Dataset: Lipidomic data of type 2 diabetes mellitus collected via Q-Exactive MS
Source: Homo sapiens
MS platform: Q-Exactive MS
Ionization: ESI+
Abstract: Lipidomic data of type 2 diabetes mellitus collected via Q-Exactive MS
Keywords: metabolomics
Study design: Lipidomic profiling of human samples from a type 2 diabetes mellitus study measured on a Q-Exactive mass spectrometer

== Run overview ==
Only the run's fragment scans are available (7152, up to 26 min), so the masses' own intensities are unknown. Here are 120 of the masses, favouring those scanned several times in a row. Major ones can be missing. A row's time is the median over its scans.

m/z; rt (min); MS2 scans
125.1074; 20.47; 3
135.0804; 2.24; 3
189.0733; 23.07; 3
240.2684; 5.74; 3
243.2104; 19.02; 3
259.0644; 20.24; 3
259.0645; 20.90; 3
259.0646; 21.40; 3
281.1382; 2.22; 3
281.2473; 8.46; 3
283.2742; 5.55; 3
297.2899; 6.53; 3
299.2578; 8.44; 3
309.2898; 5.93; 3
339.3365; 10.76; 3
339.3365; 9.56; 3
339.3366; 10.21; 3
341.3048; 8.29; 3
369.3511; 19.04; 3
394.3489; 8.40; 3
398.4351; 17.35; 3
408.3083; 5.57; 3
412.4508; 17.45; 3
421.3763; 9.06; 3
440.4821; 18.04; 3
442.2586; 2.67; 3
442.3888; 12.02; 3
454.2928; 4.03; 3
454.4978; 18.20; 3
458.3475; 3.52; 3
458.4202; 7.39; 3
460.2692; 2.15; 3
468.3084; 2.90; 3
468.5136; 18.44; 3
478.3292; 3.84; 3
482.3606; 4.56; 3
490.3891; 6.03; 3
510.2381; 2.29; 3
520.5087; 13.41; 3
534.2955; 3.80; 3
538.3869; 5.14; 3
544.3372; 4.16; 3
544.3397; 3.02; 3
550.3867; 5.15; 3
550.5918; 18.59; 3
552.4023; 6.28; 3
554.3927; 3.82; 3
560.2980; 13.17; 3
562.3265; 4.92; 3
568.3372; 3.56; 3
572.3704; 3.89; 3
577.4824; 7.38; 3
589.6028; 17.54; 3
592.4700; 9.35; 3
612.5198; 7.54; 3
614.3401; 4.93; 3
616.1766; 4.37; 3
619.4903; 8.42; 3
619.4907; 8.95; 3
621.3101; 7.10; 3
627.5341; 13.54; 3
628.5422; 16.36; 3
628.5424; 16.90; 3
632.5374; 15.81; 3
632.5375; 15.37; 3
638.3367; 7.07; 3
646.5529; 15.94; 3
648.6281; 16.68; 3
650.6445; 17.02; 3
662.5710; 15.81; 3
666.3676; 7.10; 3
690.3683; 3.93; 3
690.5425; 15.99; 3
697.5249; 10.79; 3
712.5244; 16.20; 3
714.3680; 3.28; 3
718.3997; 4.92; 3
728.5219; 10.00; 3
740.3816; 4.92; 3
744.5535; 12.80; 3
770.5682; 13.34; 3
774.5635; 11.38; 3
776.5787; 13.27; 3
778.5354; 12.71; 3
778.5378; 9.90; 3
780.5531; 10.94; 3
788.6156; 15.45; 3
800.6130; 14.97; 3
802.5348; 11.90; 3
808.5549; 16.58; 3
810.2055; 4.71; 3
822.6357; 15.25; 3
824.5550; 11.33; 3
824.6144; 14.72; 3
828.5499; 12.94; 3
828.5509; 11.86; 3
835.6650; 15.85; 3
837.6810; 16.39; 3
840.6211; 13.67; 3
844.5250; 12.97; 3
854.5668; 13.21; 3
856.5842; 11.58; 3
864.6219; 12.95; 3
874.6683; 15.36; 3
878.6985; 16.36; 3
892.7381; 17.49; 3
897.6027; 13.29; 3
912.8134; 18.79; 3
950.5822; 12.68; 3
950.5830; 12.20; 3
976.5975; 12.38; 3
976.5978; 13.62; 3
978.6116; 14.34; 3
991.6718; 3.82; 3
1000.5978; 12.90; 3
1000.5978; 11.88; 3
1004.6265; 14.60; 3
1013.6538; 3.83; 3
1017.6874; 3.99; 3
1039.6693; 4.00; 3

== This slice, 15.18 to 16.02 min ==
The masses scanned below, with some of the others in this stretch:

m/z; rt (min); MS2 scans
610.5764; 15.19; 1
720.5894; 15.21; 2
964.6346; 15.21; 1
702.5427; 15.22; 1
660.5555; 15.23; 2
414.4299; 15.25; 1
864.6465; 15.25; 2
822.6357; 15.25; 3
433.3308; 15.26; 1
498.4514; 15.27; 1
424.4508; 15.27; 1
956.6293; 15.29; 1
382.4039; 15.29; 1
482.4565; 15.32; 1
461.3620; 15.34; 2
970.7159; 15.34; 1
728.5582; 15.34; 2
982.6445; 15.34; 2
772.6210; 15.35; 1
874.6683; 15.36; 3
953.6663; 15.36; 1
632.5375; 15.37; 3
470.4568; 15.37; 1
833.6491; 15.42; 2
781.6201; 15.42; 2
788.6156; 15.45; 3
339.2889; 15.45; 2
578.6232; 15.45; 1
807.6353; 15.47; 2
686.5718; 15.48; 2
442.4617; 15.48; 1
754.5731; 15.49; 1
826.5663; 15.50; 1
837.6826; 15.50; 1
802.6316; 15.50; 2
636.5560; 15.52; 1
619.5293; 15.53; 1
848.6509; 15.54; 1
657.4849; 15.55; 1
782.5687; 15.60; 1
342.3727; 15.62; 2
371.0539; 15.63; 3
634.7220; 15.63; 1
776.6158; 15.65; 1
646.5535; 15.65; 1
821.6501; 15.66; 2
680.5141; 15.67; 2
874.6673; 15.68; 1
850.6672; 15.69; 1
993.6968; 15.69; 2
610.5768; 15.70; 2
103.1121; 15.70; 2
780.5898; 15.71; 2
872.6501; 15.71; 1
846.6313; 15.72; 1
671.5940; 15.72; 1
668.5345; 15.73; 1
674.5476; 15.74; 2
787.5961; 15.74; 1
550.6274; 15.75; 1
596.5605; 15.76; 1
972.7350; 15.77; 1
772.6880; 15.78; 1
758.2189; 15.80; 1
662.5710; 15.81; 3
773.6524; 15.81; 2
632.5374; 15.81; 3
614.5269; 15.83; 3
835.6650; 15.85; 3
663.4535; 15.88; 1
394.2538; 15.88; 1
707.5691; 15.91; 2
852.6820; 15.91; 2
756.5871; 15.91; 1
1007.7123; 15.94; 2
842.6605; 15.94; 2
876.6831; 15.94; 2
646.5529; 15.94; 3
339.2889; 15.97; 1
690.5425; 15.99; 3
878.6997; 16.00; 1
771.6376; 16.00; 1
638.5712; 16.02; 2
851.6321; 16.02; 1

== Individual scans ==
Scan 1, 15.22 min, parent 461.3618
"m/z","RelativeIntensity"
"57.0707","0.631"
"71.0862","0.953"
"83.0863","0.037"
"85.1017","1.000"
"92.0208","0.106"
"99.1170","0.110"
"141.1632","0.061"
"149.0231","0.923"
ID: [M+H]+ of C29H48O4; a weak lead is CC(C)CCCCCCCCOC(=O)c1ccccc1C(=O)OCCCCCCCC(C)C or something close to it. Confidence 0.51. Class: Benzene and substituted derivatives.
Annotated peaks: 149.0231: C8H5O3+ | 141.1632: C10H21+ | 99.1170: C7H15+ | 85.1017: C6H13+ | 71.0862: C5H11+ | 57.0707: C4H9+
Structure candidates for C29H48O4 [M+H]+, most likely first: CC(C)CCCCCCCCOC(=O)c1ccccc1C(=O)OCCCCCCCC(C)C: 16% | 1-O-decyl 2-O-undecyl benzene-1,2-dicarboxylate, CCCCCCCCCCCOC(=O)c1ccccc1C(=O)OCCCCCCCCCC: 8% | CC(C)CCCCCCCCCCOC(=O)c1ccccc1C(=O)OCCCCCC(C)C: 5% | 1-O-decyl 2-O-(9-methyldecyl) benzene-1,2-dicarboxylate, CCCCCCCCCCOC(=O)c1ccccc1C(=O)OCCCCCCCCC(C)C: 4% | 2-O-(8-methylnonyl) 1-O-undecyl benzene-1,2-dicarboxylate, CCCCCCCCCCCOC(=O)c1ccccc1C(=O)OCCCCCCCC(C)C: 3% | something else: 64%

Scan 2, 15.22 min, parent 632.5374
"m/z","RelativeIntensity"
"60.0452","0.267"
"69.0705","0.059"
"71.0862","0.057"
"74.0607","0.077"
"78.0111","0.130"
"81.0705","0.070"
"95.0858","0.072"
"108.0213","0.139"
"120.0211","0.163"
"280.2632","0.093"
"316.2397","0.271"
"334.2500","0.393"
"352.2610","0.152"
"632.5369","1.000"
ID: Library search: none. No confident formula. Fragments with one fitting formula: 95.0858 C7H11+, 81.0705 C6H9+, 74.0607 C3H8NO+, 71.0862 C5H11+, 69.0705 C5H9+.

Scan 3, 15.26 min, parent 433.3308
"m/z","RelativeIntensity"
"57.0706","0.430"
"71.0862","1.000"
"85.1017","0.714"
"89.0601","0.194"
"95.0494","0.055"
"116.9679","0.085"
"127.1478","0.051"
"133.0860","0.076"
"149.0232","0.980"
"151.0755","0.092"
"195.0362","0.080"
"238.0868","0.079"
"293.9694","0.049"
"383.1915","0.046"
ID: Ion C27H45O4+, likely [M+H]+ of C27H44O4; structure open. Confidence 0.90. Class: Benzene and substituted derivatives.
Annotated peaks: 151.0755: C9H11O2+ | 149.0232: C8H5O3+ | 127.1478: C9H19+ | 95.0494: C6H7O+ | 85.1017: C6H13+ | 71.0862: C5H11+ | 57.0706: C4H9+
Structure candidates for C27H44O4 [M+H]+, most likely first: CC(C)CCCCCCCOC(=O)c1ccccc1C(=O)OCCCCCCC(C)C: 14% | 2-O-decyl 1-O-nonyl benzene-1,2-dicarboxylate, CCCCCCCCCCOC(=O)c1ccccc1C(=O)OCCCCCCCCC: 9% | something else: 77%

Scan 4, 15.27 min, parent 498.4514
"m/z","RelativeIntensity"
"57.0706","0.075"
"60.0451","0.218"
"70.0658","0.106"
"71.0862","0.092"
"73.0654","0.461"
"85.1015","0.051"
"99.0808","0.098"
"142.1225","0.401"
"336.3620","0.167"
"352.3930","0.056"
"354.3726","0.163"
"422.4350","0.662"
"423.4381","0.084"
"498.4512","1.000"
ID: Ion formula C30H60NO4+; adduct and structure open. Confidence 0.92.
Annotated peaks: 498.4512: precursor | 142.1225: C8H16NO+ | 99.0808: C6H11O+ | 85.1015: C6H13+ | 73.0654: C4H9O+ | 71.0862: C5H11+ | 70.0658: C4H8N+ | 60.0451: C2H6NO+ | 57.0706: C4H9+

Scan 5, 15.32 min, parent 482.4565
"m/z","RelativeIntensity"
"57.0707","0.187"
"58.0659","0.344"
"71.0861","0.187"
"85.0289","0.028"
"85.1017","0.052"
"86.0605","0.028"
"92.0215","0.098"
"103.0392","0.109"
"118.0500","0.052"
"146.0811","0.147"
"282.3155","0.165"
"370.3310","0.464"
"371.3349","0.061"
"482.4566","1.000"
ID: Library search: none. No confident formula. Fragments with one fitting formula: 146.0811 C6H12NO3+, 118.0500 C4H8NO3+, 103.0392 C4H7O3+, 86.0605 C4H8NO+, 85.1017 C6H13+, 85.0289 C4H5O2+, 71.0861 C5H11+.

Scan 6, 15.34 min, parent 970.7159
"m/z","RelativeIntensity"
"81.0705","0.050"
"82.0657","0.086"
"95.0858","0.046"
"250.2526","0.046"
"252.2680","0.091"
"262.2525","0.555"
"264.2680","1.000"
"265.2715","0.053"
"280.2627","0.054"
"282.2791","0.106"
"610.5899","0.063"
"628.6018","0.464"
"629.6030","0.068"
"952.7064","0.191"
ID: Ion formula C54H100NO13+; adduct and structure open.

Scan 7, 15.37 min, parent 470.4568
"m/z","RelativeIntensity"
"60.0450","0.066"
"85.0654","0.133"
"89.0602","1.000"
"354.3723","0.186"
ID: Tentative composition C29H60NO3+. Confidence 0.88.
Annotated peaks: 85.0654: C5H9O+ | 60.0450: C2H6NO+

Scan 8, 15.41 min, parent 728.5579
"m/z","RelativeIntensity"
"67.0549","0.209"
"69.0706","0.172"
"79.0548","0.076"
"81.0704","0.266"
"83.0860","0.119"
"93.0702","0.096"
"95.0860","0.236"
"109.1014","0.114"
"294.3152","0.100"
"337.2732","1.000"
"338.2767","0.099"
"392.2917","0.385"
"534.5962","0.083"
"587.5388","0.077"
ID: Ion formula C41H79NO7P+; adduct and structure open. Confidence 1.00. Class: Glycerophospholipids.
Annotated peaks: 392.2917: C24H40O4+• | 294.3152: C20H40N+ | 109.1014: C8H13+ | 95.0860: C7H11+ | 93.0702: C7H9+ | 83.0860: C6H11+ | 81.0704: C6H9+ | 79.0548: C6H7+ | 69.0706: C5H9+ | 67.0549: C5H7+

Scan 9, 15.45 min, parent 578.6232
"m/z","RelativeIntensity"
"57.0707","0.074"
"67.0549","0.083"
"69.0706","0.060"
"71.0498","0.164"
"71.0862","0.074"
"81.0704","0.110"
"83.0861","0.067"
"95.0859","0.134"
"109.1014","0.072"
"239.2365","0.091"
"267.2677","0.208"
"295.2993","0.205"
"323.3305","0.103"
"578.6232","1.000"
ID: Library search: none. No confident formula. Fragments with one fitting formula: 109.1014 C8H13+, 95.0859 C7H11+, 83.0861 C6H11+, 81.0704 C6H9+, 71.0862 C5H11+, 71.0498 C4H7O+, 69.0706 C5H9+, 67.0549 C5H7+.

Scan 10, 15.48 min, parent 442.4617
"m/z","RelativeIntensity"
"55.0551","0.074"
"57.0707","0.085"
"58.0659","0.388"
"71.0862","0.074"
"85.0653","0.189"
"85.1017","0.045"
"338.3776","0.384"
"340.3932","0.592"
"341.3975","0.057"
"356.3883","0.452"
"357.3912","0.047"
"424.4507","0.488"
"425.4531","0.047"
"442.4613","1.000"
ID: Ion formula C28H60NO2+; adduct and structure open.

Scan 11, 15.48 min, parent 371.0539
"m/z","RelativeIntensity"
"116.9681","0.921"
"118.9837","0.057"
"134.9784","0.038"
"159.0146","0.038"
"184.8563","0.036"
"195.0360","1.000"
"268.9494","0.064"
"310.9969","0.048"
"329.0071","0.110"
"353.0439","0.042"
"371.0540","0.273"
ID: Reads as metal adduct ion. Confidence 0.78.

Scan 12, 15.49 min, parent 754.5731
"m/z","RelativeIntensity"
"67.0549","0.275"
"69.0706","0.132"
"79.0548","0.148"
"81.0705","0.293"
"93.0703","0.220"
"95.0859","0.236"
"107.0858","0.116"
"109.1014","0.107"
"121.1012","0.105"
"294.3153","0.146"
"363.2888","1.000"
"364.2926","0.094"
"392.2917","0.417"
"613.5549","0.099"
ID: Ion formula C43H81NO7P+; adduct and structure open. Confidence 0.99.
Annotated peaks: 613.5549: C41H73O3+ | 294.3153: C20H40N+ | 121.1012: C9H13+ | 109.1014: C8H13+ | 107.0858: C8H11+ | 95.0859: C7H11+ | 93.0703: C7H9+ | 81.0705: C6H9+ | 79.0548: C6H7+ | 69.0706: C5H9+ | 67.0549: C5H7+

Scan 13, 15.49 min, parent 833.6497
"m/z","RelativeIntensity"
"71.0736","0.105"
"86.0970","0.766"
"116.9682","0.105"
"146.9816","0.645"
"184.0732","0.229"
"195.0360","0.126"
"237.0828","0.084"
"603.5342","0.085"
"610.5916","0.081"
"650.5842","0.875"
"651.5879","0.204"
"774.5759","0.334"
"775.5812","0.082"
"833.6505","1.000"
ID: Ion formula C47H91N2NaO6P+; adduct and structure open. Confidence 0.99. Class: Sphingolipids.
Annotated peaks: 833.6505: precursor | 146.9816: C2H5NaO4P+ | 86.0970: C5H12N+

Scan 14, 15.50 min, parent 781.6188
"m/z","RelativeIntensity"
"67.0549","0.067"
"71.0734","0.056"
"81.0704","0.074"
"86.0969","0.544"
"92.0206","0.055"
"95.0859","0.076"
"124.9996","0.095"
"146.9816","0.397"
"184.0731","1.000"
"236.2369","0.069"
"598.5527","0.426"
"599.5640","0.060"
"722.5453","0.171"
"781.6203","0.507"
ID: Tentative composition C43H87N2NaO6P+. Confidence 0.75.
Annotated peaks: 781.6203: precursor | 722.5453: C40H78NNaO6P+ (C3H9N lost) | 598.5527: C38H73NNaO2+ | 236.2369: C16H30N+ | 146.9816: C2H5NaO4P+ | 95.0859: C7H11+ | 86.0969: C5H12N+ | 81.0704: C6H9+ | 67.0549: C5H7+

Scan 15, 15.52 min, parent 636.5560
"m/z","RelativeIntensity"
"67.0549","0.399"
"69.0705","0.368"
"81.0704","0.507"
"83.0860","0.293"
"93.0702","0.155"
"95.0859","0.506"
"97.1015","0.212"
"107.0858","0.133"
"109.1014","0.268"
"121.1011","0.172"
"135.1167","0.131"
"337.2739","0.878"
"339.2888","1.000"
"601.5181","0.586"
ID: Lipid: DG 18:1_18:2 (C39H70O5, [M+NH4]+).
Annotated peaks: 337.2739: C21H37O3+ | 135.1167: C10H15+ | 121.1011: C9H13+ | 109.1014: C8H13+ | 107.0858: C8H11+ | 97.1015: C7H13+ | 95.0859: C7H11+ | 93.0702: C7H9+ | 83.0860: C6H11+ | 81.0704: C6H9+ | 69.0705: C5H9+ | 67.0549: C5H7+

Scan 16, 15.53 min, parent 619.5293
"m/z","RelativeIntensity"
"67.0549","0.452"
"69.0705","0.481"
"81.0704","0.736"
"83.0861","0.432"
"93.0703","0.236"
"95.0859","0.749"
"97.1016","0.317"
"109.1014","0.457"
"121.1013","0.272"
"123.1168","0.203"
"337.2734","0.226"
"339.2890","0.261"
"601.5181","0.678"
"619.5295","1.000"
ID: Comes out with scan 15, and together they fit one molecule, C39H70O5, as [M+NH4]+ there and [M+H]+ here. So this ion is probably C39H71O5+.
Annotated peaks: 619.5295: precursor | 337.2734: C21H37O3+ | 123.1168: C9H15+ | 121.1013: C9H13+ | 109.1014: C8H13+ | 97.1016: C7H13+ | 95.0859: C7H11+ | 93.0703: C7H9+ | 83.0861: C6H11+ | 81.0704: C6H9+ | 69.0705: C5H9+ | 67.0549: C5H7+

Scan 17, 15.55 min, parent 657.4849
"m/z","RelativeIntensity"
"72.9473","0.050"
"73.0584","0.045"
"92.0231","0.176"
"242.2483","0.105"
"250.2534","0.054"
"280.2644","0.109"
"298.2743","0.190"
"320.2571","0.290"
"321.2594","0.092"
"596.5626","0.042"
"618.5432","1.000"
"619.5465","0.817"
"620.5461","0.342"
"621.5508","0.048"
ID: Elutes with scan 15, and together they fit one molecule, C39H70O5, as [M+NH4]+ there and [M+K]+ here. The ion is then C39H70KO5+.

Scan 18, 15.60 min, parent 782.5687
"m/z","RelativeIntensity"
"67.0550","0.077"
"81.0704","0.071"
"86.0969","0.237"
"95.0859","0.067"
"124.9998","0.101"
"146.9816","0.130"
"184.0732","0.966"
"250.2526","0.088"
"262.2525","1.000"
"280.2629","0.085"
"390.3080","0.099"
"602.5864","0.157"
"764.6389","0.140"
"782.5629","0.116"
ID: Tentative composition C44H81NO8P+. Confidence 0.74. Class: Glycerophospholipids.
Annotated peaks: 782.5629: precursor | 602.5864: C40H76NO2+ | 250.2526: C17H32N+ | 184.0732: C5H15NO4P+ | 124.9998: C2H6O4P+ | 95.0859: C7H11+ | 86.0969: C5H12N+ | 81.0704: C6H9+ | 67.0550: C5H7+

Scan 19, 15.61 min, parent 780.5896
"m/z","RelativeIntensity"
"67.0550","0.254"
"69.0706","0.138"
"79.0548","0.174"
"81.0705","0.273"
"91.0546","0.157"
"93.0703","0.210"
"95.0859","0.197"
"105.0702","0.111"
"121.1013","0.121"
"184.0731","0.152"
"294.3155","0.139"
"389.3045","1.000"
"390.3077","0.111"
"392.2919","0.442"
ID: Ion formula C45H83NO7P+; adduct and structure open. Confidence 1.00. Class: Glycerophospholipids.
Annotated peaks: 392.2919: C24H40O4+• | 294.3155: C20H40N+ | 184.0731: C5H15NO4P+ | 121.1013: C9H13+ | 105.0702: C8H9+ | 95.0859: C7H11+ | 93.0703: C7H9+ | 91.0546: C7H7+ | 81.0705: C6H9+ | 79.0548: C6H7+ | 69.0706: C5H9+ | 67.0550: C5H7+

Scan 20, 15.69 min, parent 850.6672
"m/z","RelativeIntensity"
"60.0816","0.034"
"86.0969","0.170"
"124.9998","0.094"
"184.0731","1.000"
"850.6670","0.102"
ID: Lipid: PC O-42:5 (C50H92NO7P, [M+H]+).
Annotated peaks: 850.6670: precursor | 184.0731: C5H15NO4P+ | 124.9998: C2H6O4P+ | 86.0969: C5H12N+

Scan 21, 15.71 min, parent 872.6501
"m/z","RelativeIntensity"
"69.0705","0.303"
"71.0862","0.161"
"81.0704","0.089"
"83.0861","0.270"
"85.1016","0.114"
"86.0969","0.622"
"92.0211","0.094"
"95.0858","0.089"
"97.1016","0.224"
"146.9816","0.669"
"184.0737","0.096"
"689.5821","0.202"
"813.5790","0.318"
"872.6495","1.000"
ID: Comes out with scan 20, and the two masses fit one molecule, C50H92NO7P, as [M+H]+ there and [M+Na]+ here. So this ion is probably C50H92NNaO7P+.
Annotated peaks: 872.6495: precursor | 813.5790: C47H83NaO7P+ (C3H9N lost) | 146.9816: C2H5NaO4P+ | 97.1016: C7H13+ | 95.0858: C7H11+ | 86.0969: C5H12N+ | 85.1016: C6H13+ | 83.0861: C6H11+ | 81.0704: C6H9+ | 71.0862: C5H11+ | 69.0705: C5H9+

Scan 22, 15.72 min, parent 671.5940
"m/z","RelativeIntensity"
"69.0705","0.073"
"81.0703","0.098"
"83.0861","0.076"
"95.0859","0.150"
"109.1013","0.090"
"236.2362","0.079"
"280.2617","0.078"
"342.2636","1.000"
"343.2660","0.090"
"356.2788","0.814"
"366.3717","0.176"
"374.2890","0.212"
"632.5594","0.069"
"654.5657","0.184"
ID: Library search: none. No confident formula. Fragments with one fitting formula: 109.1013 C8H13+, 95.0859 C7H11+, 83.0861 C6H11+, 81.0703 C6H9+, 69.0705 C5H9+.

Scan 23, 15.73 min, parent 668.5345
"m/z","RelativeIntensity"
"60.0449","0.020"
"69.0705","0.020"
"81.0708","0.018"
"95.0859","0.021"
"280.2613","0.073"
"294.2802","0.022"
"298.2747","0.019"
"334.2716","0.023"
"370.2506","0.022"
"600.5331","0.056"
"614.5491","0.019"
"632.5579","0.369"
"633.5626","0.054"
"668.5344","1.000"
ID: Reads as inorganic or metal-containing ion. A better scan would help confirm this. Confidence 0.78.

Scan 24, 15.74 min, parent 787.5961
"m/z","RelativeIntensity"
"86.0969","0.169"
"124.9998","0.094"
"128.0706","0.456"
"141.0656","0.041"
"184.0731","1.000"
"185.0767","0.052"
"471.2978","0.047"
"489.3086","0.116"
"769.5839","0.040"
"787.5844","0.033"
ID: Ion C43H84N2O8P+, likely [M+NH4]+ of C43H80NO8P; structure open. Confidence 0.80.
Annotated peaks: 489.3086: C24H46N2O6P+ | 184.0731: C5H15NO4P+ | 141.0656: C6H9N2O2+ | 128.0706: C6H10NO2+ | 124.9998: C2H6O4P+ | 86.0969: C5H12N+

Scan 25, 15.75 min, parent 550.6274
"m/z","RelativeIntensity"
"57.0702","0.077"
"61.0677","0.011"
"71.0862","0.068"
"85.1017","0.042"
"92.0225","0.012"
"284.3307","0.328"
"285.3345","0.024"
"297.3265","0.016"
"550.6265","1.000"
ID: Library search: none. No confident formula. Fragments with one fitting formula: 85.1017 C6H13+, 71.0862 C5H11+, 57.0702 C4H9+.

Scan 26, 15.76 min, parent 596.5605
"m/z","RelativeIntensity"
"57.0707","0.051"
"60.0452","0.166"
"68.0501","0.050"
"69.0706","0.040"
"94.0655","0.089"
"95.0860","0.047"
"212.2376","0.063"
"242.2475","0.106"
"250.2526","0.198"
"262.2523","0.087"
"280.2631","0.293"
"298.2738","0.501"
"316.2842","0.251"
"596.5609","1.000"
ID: Tentative composition C37H74NO4+. Confidence 0.76.
Annotated peaks: 596.5609: precursor | 298.2738: C18H36NO2+ | 250.2526: C17H32N+ | 242.2475: C15H32NO+ | 212.2376: C14H30N+ | 95.0860: C7H11+ | 94.0655: C6H8N+ | 69.0706: C5H9+ | 68.0501: C4H6N+ | 60.0452: C2H6NO+ | 57.0707: C4H9+

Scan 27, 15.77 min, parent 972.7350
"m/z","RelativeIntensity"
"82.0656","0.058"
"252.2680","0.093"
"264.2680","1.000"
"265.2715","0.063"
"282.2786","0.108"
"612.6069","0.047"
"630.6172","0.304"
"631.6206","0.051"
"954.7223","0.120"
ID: Ion formula C54H102NO13+; adduct and structure open.

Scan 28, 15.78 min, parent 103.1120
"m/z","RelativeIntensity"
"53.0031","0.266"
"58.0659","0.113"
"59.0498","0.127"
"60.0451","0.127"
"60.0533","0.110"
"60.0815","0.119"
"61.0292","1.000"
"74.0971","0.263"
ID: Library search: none. No confident formula. Fragments with one fitting formula: 74.0971 C4H12N+, 60.0815 C3H10N+, 59.0498 C3H7O+.

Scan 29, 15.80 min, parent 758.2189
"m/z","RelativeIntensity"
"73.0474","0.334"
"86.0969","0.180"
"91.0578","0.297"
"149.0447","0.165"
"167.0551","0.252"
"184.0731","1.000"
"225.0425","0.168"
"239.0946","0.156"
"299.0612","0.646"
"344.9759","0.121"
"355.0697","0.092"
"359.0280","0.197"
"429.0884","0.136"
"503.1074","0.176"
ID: Reads as siloxane background ion. Confidence 0.95.

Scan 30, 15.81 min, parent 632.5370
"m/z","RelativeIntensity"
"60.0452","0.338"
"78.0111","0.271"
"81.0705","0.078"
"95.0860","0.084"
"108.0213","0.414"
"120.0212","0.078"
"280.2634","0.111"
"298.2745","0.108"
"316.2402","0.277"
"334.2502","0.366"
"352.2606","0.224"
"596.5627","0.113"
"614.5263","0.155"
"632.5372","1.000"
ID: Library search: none. No confident formula. Mass differences fit HCl to 596.5627. Fragments with one fitting formula: 95.0860 C7H11+, 81.0705 C6H9+.

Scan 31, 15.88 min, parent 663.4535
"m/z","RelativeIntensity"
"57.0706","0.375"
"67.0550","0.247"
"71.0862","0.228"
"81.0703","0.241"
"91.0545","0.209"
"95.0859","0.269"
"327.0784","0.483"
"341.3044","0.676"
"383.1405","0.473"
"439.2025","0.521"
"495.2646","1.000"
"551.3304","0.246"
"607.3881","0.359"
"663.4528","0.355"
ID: Ion formula C42H64O4P+; adduct and structure open. Confidence 0.99. Class: Organic phosphoric acids and derivatives.
Annotated peaks: 663.4528: precursor | 551.3304: C34H48O4P+ | 383.1405: C22H24O4P+ | 327.0784: C18H16O4P+ | 95.0859: C7H11+ | 91.0545: C7H7+ | 81.0703: C6H9+ | 71.0862: C5H11+ | 67.0550: C5H7+ | 57.0706: C4H9+

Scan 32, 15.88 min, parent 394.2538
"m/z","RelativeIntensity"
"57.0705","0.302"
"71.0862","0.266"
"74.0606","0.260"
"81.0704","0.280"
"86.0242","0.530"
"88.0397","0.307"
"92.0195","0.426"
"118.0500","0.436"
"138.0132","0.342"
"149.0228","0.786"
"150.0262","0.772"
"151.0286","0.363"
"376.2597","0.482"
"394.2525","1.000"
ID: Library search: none. No confident formula. Fragments with one fitting formula: 118.0500 C4H8NO3+, 88.0397 C3H6NO2+, 86.0242 C3H4NO2+, 81.0704 C6H9+, 74.0606 C3H8NO+, 71.0862 C5H11+, 57.0705 C4H9+.

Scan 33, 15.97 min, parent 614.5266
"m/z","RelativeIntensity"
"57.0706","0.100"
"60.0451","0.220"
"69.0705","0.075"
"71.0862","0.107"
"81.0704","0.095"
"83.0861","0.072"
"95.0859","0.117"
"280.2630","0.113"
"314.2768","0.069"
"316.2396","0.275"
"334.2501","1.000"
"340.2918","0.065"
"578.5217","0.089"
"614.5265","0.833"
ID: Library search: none. No confident formula. Fragments with one fitting formula: 95.0859 C7H11+, 83.0861 C6H11+, 81.0704 C6H9+, 71.0862 C5H11+, 69.0705 C5H9+.

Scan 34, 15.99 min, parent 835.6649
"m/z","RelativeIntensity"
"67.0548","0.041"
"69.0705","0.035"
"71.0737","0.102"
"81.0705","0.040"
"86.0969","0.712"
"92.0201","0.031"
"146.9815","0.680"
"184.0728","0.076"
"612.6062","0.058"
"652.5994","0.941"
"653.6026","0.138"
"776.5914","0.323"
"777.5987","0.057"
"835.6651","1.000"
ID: Ion formula C47H93N2NaO6P+; adduct and structure open. Confidence 1.00. Class: Sphingolipids.
Annotated peaks: 835.6651: precursor | 612.6062: C40H79NNaO+ | 146.9815: C2H5NaO4P+ | 86.0969: C5H12N+ | 81.0705: C6H9+ | 67.0548: C5H7+

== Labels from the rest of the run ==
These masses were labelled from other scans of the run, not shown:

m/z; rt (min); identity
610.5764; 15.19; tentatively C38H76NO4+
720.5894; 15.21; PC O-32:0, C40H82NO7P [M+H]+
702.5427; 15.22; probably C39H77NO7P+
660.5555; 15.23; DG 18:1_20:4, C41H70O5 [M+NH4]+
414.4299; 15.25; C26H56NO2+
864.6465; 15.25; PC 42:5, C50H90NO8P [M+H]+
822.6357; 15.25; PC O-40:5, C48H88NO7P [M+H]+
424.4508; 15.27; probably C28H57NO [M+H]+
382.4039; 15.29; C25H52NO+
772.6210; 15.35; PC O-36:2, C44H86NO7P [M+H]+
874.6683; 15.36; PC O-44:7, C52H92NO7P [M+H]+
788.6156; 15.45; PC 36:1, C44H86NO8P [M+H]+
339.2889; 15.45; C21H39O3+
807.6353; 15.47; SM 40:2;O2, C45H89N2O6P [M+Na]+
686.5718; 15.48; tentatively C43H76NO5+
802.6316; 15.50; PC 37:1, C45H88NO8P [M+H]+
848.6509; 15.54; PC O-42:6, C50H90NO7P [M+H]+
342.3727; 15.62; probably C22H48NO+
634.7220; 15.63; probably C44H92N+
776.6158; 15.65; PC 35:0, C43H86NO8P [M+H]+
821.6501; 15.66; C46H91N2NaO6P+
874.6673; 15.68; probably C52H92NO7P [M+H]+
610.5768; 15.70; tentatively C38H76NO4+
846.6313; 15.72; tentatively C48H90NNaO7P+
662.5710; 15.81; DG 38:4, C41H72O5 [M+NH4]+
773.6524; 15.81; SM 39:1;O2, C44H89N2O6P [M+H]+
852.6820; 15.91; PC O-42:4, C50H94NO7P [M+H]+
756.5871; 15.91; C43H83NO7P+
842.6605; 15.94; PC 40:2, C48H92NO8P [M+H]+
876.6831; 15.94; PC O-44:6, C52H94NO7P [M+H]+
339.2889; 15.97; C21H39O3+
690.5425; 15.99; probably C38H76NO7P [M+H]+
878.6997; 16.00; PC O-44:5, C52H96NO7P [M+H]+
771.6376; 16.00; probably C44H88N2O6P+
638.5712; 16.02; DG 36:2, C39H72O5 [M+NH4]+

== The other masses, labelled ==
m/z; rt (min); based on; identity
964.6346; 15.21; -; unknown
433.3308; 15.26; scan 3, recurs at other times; probably C27H44O4 [M+H]+ (perhaps background, or a peak's tail)
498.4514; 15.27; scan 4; C30H60NO4+
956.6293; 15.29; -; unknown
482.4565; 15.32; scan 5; unknown
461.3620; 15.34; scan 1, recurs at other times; tentatively CC(C)CCCCCCCCOC(=O)c1ccccc1C(=O)OCCCCCCCC(C)C or an isomer, C29H48O4 [M+H]+, usually a lab contaminant (perhaps background, or a peak's tail)
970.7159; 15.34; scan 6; probably C54H100NO13+
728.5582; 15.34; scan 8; C41H79NO7P+
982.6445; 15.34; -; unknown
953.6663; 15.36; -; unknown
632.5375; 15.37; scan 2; unknown
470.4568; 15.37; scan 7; tentatively C29H60NO3+
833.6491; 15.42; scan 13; C47H91N2NaO6P+
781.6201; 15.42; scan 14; tentatively C43H87N2NaO6P+
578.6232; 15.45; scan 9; unknown
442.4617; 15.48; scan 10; probably C28H60NO2+
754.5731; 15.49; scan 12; C43H81NO7P+
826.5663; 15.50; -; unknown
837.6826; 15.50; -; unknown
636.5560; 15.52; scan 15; DG 18:1_18:2, C39H70O5 [M+NH4]+
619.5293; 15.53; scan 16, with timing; probably [M+H]+ of the molecule that gives 636.5560 (DG 18:1_18:2)
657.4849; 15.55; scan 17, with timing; probably [M+K]+ of the molecule that gives 636.5560 (DG 18:1_18:2)
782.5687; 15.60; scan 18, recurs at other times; tentatively C44H81NO8P+ (perhaps background, or a peak's tail)
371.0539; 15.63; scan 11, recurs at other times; probably a metal adduct ion (perhaps background, or a peak's tail)
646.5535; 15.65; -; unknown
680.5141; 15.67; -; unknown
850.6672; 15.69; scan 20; PC O-42:5, C50H92NO7P [M+H]+
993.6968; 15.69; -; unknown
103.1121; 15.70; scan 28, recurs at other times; unknown (perhaps background, or a peak's tail)
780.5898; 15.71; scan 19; C45H83NO7P+
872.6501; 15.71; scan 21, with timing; probably [M+Na]+ of the molecule that gives 850.6672 (PC O-42:5)
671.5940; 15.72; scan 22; unknown
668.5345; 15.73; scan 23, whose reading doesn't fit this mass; unknown
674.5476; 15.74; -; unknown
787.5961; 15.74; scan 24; probably C43H80NO8P [M+NH4]+
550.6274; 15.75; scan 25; unknown
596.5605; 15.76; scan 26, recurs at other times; tentatively C37H74NO4+ (perhaps background, or a peak's tail)
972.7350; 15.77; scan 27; probably C54H102NO13+
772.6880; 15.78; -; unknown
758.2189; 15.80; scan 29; probably a siloxane background ion
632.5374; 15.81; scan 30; unknown
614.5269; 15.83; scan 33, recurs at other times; unknown (perhaps background, or a peak's tail)
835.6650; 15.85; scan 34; C47H93N2NaO6P+
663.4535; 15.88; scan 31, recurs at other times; C42H64O4P+ (perhaps background, or a peak's tail)
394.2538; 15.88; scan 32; unknown
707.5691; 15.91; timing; probably [M+NH4]+ of the molecule that gives 690.5425 (C38H76NO7P)
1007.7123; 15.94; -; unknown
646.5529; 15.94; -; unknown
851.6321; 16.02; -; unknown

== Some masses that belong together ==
- At 15.52 min, 3 masses probably come from one molecule, DG 18:1_18:2 (C39H70O5): 636.5560 [M+NH4]+, 619.5293 [M+H]+ and 657.4849 [M+K]+.
- At 15.69 min, 2 masses probably come from one molecule, PC O-42:5 (C50H92NO7P): 850.6672 [M+H]+ and 872.6501 [M+Na]+.
- At 15.99 min, 2 masses probably come from one molecule, C38H76NO7P: 690.5425 [M+H]+ and 707.5691 [M+NH4]+.